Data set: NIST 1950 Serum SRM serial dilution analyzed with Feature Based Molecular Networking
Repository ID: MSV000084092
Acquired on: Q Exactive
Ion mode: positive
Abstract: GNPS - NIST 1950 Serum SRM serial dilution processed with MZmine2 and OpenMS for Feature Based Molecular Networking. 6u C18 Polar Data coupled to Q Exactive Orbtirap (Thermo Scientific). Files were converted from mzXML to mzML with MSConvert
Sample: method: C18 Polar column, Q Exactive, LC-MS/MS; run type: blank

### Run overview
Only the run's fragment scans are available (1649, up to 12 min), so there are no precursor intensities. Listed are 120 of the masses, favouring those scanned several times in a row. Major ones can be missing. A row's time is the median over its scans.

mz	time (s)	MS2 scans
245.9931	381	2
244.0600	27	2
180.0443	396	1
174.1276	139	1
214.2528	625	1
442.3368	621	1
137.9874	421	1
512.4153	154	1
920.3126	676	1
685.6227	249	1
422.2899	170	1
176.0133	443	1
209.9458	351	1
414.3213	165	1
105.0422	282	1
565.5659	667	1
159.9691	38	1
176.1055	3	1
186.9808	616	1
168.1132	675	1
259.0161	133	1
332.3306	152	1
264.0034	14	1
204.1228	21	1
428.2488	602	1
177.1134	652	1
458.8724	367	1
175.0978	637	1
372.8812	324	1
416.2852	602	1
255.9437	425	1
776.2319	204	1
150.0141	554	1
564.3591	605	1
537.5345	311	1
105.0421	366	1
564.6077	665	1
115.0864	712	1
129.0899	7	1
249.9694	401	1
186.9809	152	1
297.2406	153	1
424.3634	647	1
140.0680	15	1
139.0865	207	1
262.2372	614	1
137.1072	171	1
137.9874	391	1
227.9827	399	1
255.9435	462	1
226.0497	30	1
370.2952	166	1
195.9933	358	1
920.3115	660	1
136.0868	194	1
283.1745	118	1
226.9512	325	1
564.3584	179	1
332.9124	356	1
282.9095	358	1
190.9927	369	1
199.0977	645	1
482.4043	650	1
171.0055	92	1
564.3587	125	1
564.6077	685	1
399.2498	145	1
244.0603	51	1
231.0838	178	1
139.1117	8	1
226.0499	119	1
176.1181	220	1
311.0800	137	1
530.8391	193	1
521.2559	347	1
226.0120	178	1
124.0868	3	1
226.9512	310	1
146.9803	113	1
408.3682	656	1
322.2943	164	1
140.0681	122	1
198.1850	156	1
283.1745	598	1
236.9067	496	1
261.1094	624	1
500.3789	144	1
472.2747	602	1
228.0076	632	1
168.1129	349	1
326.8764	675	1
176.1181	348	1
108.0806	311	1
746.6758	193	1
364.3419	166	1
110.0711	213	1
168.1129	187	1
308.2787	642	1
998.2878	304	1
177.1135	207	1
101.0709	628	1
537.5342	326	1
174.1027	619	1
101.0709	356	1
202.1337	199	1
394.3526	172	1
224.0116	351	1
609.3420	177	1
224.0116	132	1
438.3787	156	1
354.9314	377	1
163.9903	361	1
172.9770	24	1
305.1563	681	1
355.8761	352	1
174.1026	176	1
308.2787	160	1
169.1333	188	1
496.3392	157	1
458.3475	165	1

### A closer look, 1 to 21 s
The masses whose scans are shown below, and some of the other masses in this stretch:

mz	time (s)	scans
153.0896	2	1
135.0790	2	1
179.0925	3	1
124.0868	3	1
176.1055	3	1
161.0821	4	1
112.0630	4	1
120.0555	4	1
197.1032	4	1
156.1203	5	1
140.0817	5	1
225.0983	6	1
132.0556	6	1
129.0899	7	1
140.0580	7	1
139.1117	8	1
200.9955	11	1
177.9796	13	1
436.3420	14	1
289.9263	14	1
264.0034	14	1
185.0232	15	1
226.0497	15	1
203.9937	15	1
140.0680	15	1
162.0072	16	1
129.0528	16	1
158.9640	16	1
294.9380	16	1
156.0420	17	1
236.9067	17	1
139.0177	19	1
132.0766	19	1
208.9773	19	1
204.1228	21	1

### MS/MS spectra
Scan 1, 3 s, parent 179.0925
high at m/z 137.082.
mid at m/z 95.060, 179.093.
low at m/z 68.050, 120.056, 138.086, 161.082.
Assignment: Fragments: 137.082 C6H9N4+, 95.060 C5H7N2+. Composition C8H11N4O+; not identified further.

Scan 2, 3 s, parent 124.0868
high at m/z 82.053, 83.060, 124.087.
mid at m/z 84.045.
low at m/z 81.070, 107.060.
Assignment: Peaks explained: 107.060 C6H7N2+, 83.060 C4H7N2+. Composition C6H10N3+; not identified further.

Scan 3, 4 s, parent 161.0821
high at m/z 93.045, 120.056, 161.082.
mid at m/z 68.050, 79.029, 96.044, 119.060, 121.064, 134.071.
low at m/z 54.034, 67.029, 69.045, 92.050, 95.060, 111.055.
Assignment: Fragment formulas: 120.056 C6H6N3+, 93.045 C5H5N2+, 68.050 C4H6N+. Composition C8H9N4+; not identified further.

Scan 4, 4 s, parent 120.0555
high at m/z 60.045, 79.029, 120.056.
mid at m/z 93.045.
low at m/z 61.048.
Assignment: Fragments: 93.045 C5H5N2+, 79.029 C4H3N2+. Composition C6H6N3+; not identified further.

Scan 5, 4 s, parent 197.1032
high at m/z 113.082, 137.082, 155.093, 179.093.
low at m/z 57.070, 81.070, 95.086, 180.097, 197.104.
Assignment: Assigned product ions: 179.093 C8H11N4O+, 137.082 C6H9N4+. Likely formula C8H12N4O2 ([M+H]+, ion C8H13N4O2+).

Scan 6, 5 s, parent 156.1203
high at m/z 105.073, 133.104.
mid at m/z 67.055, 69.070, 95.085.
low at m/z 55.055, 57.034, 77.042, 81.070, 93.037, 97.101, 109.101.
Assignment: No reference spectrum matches. No formula scored well.

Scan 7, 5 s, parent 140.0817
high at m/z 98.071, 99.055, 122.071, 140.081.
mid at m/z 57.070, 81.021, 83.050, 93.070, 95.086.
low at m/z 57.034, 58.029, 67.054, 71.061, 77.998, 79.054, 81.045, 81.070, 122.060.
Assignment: Fragments: 122.071 C6H8N3+, 99.055 C4H7N2O+, 98.071 C4H8N3+, 83.050 C5H7O+, 81.045 C4H5N2+, 57.070 C4H9+. Composition C6H10N3O+; not identified further. Class: Organonitrogen compounds.

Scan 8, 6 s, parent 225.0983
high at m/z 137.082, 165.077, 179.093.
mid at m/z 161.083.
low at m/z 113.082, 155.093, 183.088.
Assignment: Fragment formulas: 179.093 C8H11N4O+, 165.077 C7H9N4O+, 161.083 C8H9N4+, 137.082 C6H9N4+. Likely formula C9H12N4O3 ([M+H]+, ion C9H13N4O3+).

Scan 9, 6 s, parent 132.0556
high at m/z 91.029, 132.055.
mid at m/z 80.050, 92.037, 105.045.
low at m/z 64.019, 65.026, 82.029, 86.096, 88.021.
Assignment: Fragments: 105.045 C6H5N2+, 91.029 C5H3N2+. Composition C7H6N3+; not identified further.

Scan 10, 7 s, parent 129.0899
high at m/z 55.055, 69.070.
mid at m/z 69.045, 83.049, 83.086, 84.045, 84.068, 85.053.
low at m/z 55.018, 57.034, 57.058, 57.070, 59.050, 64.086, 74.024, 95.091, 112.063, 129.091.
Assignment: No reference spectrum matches. No formula scored well. Losses from the precursor: CH3NO to 84.068, C2H6O to 83.049.

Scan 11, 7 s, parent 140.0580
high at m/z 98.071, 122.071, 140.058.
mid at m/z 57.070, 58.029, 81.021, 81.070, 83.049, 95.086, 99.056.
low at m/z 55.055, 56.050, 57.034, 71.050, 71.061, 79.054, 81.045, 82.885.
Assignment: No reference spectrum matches. No formula scored well.

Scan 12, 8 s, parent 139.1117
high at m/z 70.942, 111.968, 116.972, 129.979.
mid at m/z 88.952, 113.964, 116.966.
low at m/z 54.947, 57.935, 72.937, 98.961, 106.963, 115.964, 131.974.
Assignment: Likely inorganic or metal-containing ion.

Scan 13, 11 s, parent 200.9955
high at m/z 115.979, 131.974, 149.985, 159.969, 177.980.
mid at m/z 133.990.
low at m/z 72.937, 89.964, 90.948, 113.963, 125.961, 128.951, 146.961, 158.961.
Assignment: Likely inorganic or metal-containing ion.

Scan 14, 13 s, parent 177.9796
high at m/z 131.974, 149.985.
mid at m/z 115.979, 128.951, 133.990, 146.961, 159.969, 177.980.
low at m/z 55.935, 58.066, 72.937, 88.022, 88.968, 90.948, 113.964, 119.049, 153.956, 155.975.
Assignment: Likely inorganic or metal-containing ion.

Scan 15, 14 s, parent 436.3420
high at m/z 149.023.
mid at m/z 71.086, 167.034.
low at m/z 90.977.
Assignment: Assigned ions: 149.023 C8H5O3+, 71.086 C5H11+. Likely formula C26H42O4 ([M+NH4]+, ion C26H46NO4+). Class: Benzene and substituted derivatives.
Possible structures for C26H42O4 [M+NH4]+ (probability): Dinonyl phthalate, CCCCCCCCCOC(=O)c1ccccc1C(=O)OCCCCCCCCC, p=11% | Octyl decyl phthalate, CCCCCCCCCCOC(=O)c1ccccc1C(=O)OCCCCCCCC, p=5% | 1-O-heptyl 2-O-undecyl benzene-1,2-dicarboxylate, CCCCCCCCCCCOC(=O)c1ccccc1C(=O)OCCCCCCC, p=4% | bis(2-ethylheptyl) benzene-1,2-dicarboxylate, CCCCCC(CC)COC(=O)c1ccccc1C(=O)OCC(CC)CCCCC, p=3% | none of these, p=77%

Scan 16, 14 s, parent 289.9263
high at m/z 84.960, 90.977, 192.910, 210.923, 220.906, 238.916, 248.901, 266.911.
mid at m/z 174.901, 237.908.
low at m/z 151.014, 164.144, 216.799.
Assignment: Likely inorganic or metal-containing ion.

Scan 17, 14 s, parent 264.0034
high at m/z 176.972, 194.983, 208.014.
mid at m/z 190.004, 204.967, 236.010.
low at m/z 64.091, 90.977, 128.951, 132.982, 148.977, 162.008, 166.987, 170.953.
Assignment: Likely inorganic or metal-containing ion.

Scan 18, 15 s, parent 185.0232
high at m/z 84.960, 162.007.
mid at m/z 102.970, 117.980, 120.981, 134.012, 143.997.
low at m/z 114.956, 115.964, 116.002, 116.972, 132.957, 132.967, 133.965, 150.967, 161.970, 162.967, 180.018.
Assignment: Likely inorganic or metal-containing ion.

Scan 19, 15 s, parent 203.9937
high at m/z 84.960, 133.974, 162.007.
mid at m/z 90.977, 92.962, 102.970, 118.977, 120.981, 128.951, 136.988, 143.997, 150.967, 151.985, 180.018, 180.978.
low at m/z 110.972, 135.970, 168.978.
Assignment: Likely inorganic or metal-containing ion.

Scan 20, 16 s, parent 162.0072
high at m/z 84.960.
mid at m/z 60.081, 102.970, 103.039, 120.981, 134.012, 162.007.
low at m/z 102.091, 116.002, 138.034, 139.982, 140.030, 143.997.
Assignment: Likely inorganic or metal-containing ion.

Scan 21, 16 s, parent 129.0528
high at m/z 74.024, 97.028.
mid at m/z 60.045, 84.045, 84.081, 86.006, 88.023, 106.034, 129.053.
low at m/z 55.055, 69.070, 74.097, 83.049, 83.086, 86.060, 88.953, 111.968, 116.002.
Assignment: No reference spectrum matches. No formula scored well.

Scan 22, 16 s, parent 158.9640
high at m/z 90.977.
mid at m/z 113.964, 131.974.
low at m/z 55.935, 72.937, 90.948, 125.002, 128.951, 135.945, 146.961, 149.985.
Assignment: Likely salt cluster ion.

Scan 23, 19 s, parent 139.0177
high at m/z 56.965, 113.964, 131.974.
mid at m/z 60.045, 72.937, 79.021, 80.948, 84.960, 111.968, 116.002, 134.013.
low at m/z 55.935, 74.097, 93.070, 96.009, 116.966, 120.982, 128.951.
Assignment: Likely inorganic or metal-containing ion.

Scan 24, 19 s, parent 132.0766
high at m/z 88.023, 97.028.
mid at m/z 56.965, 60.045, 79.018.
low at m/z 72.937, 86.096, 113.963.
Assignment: Ion formula probably C4H10N3O2+. This spectrum alone may not be enough to confirm it. Much of the strong signal is not assigned to this ion.

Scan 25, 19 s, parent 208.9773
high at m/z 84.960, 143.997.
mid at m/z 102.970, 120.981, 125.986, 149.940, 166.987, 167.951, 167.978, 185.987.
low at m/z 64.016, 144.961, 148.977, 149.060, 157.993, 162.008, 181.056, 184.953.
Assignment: Likely inorganic or metal-containing ion.

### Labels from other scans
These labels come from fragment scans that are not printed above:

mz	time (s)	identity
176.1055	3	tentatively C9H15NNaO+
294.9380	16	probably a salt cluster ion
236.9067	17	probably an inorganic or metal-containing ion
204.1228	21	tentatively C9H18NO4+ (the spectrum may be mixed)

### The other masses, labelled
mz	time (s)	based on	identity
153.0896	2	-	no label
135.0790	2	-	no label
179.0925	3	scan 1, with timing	probably [M+H-H2O]+ of the molecule that gives 197.1032 (C8H12N4O2)
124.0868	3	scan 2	C6H10N3+
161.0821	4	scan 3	C8H9N4+
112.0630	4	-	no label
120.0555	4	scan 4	C6H6N3+
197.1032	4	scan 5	probably C8H12N4O2 [M+H]+
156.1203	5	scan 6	no label
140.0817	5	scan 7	C6H10N3O+
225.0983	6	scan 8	probably C9H12N4O3 [M+H]+
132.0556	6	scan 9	C7H6N3+
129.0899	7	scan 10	no label
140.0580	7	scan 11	no label
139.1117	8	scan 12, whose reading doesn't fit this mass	no label
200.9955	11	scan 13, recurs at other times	probably an inorganic or metal-containing ion (perhaps background, or a peak's tail)
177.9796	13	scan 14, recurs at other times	probably an inorganic or metal-containing ion (perhaps background, or a peak's tail)
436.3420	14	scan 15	probably C26H42O4 [M+NH4]+
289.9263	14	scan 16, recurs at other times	probably an inorganic or metal-containing ion (perhaps background, or a peak's tail)
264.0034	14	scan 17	probably an inorganic or metal-containing ion
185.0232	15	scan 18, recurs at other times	probably an inorganic or metal-containing ion (perhaps background, or a peak's tail)
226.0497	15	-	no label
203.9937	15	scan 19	probably an inorganic or metal-containing ion
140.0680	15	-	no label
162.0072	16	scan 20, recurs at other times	probably an inorganic or metal-containing ion (perhaps background, or a peak's tail)
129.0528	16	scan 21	no label
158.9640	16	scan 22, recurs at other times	probably a salt cluster ion (perhaps background, or a peak's tail)
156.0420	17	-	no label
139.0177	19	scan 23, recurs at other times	probably an inorganic or metal-containing ion (perhaps background, or a peak's tail)
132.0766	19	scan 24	tentatively C4H10N3O2+ (the spectrum may be mixed)
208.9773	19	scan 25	probably an inorganic or metal-containing ion

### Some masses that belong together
- At 4 s, 2 masses probably come from one molecule, C8H12N4O2: 197.1032 [M+H]+ and 179.0925 [M+H-H2O]+.